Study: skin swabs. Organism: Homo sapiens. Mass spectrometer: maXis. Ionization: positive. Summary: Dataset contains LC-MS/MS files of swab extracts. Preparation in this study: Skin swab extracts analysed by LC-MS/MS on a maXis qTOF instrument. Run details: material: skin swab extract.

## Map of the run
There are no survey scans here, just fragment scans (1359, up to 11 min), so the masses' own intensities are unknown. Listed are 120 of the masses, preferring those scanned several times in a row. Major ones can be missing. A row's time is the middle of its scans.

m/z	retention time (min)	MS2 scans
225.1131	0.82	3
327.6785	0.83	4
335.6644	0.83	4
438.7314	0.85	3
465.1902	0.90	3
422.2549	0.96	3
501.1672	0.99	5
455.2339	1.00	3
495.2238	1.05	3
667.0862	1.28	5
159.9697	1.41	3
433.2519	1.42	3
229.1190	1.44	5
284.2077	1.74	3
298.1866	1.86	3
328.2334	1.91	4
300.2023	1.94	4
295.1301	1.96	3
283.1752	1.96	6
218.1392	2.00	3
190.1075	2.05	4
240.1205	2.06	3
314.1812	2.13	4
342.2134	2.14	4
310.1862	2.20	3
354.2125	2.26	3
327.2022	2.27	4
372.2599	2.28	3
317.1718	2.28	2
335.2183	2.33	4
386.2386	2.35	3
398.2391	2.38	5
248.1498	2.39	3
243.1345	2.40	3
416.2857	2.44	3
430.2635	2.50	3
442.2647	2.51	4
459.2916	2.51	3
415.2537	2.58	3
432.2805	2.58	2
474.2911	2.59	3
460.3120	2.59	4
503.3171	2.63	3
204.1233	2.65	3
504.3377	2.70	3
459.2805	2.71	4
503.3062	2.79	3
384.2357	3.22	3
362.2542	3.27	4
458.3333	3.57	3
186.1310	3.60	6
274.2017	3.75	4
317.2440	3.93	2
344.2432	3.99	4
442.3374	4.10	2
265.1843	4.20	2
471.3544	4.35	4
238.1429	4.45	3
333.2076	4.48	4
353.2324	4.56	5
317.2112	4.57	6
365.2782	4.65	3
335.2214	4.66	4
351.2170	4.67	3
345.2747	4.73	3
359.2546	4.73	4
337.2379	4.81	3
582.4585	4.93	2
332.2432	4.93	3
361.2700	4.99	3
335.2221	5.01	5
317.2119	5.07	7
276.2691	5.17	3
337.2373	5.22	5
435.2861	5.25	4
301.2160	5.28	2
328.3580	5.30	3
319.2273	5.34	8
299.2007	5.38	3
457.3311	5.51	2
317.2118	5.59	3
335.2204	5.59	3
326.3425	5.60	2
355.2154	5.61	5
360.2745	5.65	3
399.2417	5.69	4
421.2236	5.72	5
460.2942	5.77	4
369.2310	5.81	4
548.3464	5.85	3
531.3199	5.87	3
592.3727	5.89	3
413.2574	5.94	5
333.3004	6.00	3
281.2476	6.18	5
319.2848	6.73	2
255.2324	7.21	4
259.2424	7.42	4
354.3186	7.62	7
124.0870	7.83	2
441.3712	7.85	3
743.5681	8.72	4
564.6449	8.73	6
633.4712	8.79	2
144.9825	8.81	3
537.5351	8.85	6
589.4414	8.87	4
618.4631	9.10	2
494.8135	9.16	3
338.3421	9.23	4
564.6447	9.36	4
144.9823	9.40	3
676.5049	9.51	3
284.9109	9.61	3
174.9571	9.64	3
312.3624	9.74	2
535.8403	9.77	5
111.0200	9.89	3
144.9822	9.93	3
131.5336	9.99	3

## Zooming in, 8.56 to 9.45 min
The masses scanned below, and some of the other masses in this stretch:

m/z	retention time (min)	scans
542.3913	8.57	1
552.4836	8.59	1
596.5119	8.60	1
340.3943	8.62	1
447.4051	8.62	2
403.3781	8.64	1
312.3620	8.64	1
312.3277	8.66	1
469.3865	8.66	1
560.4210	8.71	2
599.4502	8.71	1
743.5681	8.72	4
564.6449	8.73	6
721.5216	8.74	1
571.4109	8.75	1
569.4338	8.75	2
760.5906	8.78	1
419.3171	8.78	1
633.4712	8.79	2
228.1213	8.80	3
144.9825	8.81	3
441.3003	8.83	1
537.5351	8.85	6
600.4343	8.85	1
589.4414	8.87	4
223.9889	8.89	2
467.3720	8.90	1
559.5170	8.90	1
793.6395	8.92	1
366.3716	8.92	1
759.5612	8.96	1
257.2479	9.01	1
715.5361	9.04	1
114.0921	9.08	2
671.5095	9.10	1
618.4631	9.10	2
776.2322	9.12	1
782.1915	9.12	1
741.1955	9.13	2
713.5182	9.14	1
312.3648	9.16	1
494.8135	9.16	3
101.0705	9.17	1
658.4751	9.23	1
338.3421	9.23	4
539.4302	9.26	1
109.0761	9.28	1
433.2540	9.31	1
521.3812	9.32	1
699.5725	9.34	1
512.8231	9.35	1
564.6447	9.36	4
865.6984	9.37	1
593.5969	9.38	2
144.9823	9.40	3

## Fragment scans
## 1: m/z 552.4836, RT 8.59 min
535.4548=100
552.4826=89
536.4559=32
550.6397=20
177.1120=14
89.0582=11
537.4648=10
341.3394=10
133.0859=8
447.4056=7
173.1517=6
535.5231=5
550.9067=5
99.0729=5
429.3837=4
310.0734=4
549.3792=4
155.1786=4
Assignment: C30H66NO7+; most likely C30H62O7 as [M+NH4]+. No structure assigned. Class: Organooxygen compounds.
Ranked candidates for C30H62O7 [M+NH4]+: CCCCCCCCCCCCCCCCCCOCCOCCOCCOCCOCCOCCO, p=0.49 | something else, p=0.51
Assigned peaks: m/z 552.4826 precursor | m/z 535.4548 C30H63O7+ (loss of NH3) | m/z 447.4056 C26H55O5+ (loss of C4H11NO2) | m/z 173.1517 C10H21O2+

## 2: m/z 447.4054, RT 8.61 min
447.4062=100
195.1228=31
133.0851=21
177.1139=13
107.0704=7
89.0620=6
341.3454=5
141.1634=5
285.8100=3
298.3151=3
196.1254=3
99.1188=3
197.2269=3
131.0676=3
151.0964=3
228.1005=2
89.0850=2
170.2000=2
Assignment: C26H55O5+; most likely C26H54O5 as [M+H]+. No structure assigned.
Ranked candidates for C26H54O5 [M+H]+: 2-[2-[2-(2-octadecoxyethoxy)ethoxy]ethoxy]ethanol, CCCCCCCCCCCCCCCCCCOCCOCCOCCOCCO, p=0.49 | something else, p=0.51
Assigned peaks: m/z 447.4062 precursor | m/z 197.2269 C14H29+ | m/z 195.1228 C8H19O5+ | m/z 151.0964 C6H15O4+ | m/z 141.1634 C10H21+ | m/z 107.0704 C4H11O3+

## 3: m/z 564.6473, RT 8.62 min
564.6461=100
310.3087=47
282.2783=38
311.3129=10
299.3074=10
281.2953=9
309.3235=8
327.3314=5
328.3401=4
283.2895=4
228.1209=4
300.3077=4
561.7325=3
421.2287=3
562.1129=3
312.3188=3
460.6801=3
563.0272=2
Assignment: Best ion formula, uncertain: C39H82N+. This scan alone may not settle the call.

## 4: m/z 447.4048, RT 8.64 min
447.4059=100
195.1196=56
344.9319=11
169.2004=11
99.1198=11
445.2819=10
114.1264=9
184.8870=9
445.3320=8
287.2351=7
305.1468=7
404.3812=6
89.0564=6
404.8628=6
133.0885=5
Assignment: The ion is C26H55O5+. This scan alone may not settle the call.

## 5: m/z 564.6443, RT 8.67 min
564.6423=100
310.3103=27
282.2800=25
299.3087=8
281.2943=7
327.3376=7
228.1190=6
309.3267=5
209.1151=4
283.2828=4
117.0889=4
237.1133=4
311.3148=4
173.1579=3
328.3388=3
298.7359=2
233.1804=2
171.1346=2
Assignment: Best ion formula, uncertain: C39H82N+. This scan alone may not settle the call.

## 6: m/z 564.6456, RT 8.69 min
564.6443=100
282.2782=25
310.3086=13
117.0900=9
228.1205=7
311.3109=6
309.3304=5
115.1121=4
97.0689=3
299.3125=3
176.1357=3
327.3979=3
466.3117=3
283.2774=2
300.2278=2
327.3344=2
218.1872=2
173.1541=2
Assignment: Best ion formula, uncertain: C39H82N+. This scan alone may not settle the call.

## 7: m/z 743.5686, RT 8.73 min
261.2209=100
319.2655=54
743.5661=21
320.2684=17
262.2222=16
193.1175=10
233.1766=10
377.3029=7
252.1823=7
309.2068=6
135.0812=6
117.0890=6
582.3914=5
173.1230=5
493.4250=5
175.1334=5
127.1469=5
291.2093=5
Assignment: Tentative formulas, best first: C41H80N2O7P+, score 0.12.

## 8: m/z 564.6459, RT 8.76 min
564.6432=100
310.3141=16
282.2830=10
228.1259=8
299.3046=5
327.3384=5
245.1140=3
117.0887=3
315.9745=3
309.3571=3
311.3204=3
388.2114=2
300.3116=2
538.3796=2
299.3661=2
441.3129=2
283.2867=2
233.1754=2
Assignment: Best ion formula, uncertain: C39H82N+. This scan alone may not settle the call.

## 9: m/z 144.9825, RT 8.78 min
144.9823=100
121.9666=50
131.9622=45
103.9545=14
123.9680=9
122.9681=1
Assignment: Probably not a sample metabolite as such: iron adduct ion, FeC3H7NO2+. This scan alone may not settle the call.

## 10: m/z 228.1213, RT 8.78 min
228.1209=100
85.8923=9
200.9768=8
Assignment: The ion is C9H19NNaO4+. Another ion of the same compound would help confirm this.

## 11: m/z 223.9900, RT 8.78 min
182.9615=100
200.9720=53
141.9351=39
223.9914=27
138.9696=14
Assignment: Reads as inorganic or metal-containing ion.

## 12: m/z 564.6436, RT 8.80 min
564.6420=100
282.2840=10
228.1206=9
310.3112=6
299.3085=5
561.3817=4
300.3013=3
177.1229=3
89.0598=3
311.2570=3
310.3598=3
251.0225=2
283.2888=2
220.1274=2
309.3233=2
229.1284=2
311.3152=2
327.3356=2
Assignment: The ion is C39H82N+. This scan alone may not settle the call.

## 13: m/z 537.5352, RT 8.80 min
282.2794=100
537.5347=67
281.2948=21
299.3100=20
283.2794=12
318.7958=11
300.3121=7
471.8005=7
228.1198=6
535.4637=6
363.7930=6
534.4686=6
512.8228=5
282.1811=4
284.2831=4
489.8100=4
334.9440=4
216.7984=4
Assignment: Tentatively N-[2-(hexadecanoylamino)ethyl]hexadecanamide, CCCCCCCCCCCCCCCC(=O)NCCNC(=O)CCCCCCCCCCCCCCC or a related isomer (C34H68N2O2, [M+H]+). Class: Fatty Acyls. This scan alone may not settle the call.
Assigned peaks: m/z 537.5347 precursor | m/z 282.2794 C18H36NO+ | m/z 281.2948 C18H37N2+

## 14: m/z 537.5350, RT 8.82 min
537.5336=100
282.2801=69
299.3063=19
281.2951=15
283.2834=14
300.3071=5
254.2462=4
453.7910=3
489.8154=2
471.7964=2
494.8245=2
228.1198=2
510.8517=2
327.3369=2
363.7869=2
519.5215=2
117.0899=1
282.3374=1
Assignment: Tentatively N-[2-(hexadecanoylamino)ethyl]hexadecanamide, CCCCCCCCCCCCCCCC(=O)NCCNC(=O)CCCCCCCCCCCCCCC or a related isomer (C34H68N2O2, [M+H]+). Class: Fatty Acyls.
Assigned peaks: m/z 537.5336 precursor | m/z 299.3063 C18H39N2O+ | m/z 282.2801 C18H36NO+ | m/z 281.2951 C18H37N2+ | m/z 254.2462 C16H32NO+

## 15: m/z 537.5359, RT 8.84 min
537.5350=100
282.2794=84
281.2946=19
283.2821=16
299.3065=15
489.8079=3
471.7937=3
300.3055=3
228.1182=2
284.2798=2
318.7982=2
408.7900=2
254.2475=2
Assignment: Tentatively N-[2-(hexadecanoylamino)ethyl]hexadecanamide, CCCCCCCCCCCCCCCC(=O)NCCNC(=O)CCCCCCCCCCCCCCC or a related isomer (C34H68N2O2, [M+H]+). Class: Fatty Acyls.
Assigned peaks: m/z 537.5350 precursor | m/z 299.3065 C18H39N2O+ | m/z 282.2794 C18H36NO+ | m/z 281.2946 C18H37N2+

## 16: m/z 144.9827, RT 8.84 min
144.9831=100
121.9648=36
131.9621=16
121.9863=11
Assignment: Probably not a sample metabolite as such: iron adduct ion, FeC3H7NO2+. This scan alone may not settle the call.

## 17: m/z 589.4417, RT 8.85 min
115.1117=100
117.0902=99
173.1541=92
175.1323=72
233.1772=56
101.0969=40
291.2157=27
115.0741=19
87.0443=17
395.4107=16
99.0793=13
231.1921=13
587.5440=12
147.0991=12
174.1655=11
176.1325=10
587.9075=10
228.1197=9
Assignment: Fragments with one fitting formula: 87.0443 C4H7O2+.

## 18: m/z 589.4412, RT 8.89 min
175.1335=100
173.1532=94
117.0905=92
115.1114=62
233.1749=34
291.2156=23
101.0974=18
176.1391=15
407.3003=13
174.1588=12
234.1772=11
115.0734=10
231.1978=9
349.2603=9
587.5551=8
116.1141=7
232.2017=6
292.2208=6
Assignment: Tentative formulas, best first: C31H61N2O8+, score 0.22.

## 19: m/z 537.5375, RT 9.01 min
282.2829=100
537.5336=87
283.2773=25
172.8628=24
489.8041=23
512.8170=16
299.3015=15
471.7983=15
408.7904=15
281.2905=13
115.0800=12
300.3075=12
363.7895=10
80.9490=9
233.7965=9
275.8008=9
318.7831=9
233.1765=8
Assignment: Best ion formula, uncertain: C34H69N2O2+. This scan alone may not settle the call. Much of the strong signal is not assigned to this ion.

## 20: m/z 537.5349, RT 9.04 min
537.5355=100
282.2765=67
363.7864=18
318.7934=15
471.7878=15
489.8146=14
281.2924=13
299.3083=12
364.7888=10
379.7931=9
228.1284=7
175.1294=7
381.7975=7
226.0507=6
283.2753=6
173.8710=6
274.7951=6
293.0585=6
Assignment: Best ion formula, uncertain: C34H69N2O2+.

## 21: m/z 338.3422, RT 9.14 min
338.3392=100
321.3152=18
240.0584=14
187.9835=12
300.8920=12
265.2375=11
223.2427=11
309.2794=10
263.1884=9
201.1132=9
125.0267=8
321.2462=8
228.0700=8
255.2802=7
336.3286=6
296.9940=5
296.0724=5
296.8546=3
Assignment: Best ion formula, uncertain: C22H44NO+. This scan alone may not settle the call.

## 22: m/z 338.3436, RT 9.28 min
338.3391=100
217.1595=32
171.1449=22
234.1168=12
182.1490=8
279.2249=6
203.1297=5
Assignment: Best ion formula, uncertain: C22H44NO+. This scan alone may not settle the call.

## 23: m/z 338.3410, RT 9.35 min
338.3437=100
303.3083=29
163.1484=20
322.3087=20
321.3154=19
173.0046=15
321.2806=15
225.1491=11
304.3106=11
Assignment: C22H44NO+; most likely C22H43NO as [M+H]+. No structure assigned.

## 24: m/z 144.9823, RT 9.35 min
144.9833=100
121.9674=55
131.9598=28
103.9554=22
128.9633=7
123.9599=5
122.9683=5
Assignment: Probably not a sample metabolite as such: iron adduct ion, FeC3H7NO2+. This scan alone may not settle the call.

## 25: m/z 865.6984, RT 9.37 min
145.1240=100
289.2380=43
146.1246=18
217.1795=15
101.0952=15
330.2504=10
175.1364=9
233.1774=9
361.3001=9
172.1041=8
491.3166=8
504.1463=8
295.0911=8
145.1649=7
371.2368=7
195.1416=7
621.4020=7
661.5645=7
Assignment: Best ion formula, uncertain: C48H97O12+.
Assigned peaks: m/z 661.5645 C38H77O8+ | m/z 371.2368 C27H31O+ | m/z 289.2380 C16H33O4+ | m/z 217.1795 C12H25O3+ | m/z 145.1240 C8H17O2+ | m/z 101.0952 C6H13O+

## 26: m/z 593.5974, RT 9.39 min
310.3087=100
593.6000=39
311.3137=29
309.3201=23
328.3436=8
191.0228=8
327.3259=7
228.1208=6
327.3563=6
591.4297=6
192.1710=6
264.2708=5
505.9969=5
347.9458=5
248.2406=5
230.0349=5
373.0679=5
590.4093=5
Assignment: Tentatively CCCCCCCCCCCCCCCCCC(=O)NCCNC(=O)CCCCCCCCCCCCCCCCC or a related isomer (C38H76N2O2, [M+H]+). This scan alone may not settle the call.
Assigned peaks: m/z 593.6000 precursor | m/z 327.3259 C21H43O2+ | m/z 310.3087 C20H40NO+ | m/z 264.2708 C18H34N+

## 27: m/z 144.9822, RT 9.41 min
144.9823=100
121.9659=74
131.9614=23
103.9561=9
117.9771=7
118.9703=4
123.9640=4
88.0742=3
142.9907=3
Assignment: Probably not a sample metabolite as such: iron adduct ion, FeC3H7NO2+. This scan alone may not settle the call.

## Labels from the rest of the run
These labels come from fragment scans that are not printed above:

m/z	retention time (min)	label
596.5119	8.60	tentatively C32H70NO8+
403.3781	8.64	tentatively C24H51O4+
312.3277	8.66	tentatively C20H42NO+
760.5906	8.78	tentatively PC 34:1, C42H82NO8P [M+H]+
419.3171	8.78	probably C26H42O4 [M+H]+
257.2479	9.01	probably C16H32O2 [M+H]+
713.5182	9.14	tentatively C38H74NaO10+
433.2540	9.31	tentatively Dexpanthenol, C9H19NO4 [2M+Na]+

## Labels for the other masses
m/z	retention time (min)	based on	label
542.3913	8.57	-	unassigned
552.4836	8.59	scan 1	probably C30H62O7 [M+NH4]+
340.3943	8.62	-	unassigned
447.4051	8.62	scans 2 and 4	probably C26H54O5 [M+H]+
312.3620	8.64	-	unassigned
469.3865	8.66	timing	probably [M+Na]+ of the molecule that gives 447.4051 (C26H54O5)
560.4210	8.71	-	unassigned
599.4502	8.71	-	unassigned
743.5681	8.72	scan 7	unassigned
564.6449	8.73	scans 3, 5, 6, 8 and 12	tentatively C39H82N+
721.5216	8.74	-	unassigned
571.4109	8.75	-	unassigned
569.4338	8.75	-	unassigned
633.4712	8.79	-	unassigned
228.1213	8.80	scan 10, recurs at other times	probably C9H19NNaO4+ (perhaps background, or a peak's tail)
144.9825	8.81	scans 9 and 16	probably an iron adduct ion
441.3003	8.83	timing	probably [M+Na]+ of the molecule that gives 419.3171 (C26H42O4)
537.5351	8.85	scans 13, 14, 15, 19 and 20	tentatively N-[2-(hexadecanoylamino)ethyl]hexadecanamide or an isomer, C34H68N2O2 [M+H]+, usually a lab contaminant
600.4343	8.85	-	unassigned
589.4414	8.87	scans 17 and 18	unassigned
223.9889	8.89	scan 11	probably an inorganic or metal-containing ion
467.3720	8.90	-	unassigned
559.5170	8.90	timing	probably [M+Na]+ of the molecule that gives 537.5351 (tentatively N-[2-(hexadecanoylamino)ethyl]hexadecanamide or an isomer), usually a lab contaminant
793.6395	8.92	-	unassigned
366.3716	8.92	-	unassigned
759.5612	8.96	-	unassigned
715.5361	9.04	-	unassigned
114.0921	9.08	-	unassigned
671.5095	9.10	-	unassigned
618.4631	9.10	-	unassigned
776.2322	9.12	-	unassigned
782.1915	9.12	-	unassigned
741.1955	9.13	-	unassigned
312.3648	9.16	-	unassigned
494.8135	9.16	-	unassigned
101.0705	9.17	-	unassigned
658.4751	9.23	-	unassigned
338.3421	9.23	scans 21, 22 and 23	probably C22H43NO [M+H]+
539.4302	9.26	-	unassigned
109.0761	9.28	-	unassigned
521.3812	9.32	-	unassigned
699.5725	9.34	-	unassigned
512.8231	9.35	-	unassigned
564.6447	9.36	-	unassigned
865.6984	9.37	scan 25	tentatively C48H97O12+
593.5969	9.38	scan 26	tentatively CCCCCCCCCCCCCCCCCC(=O)NCCNC(=O)CCCCCCCCCCCCCCCCC or an isomer, C38H76N2O2 [M+H]+, usually a lab contaminant
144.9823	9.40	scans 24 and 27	probably an iron adduct ion

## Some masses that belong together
- At 8.62 min, 2 masses probably come from one molecule, C26H54O5: 447.4051 [M+H]+ and 469.3865 [M+Na]+.
- At 8.78 min, 2 masses probably come from one molecule, C26H42O4: 419.3171 [M+H]+ and 441.3003 [M+Na]+.
- At 8.85 min, 2 masses probably come from one molecule, tentatively N-[2-(hexadecanoylamino)ethyl]hexadecanamide or an isomer (C34H68N2O2), usually a lab contaminant: 537.5351 [M+H]+ and 559.5170 [M+Na]+.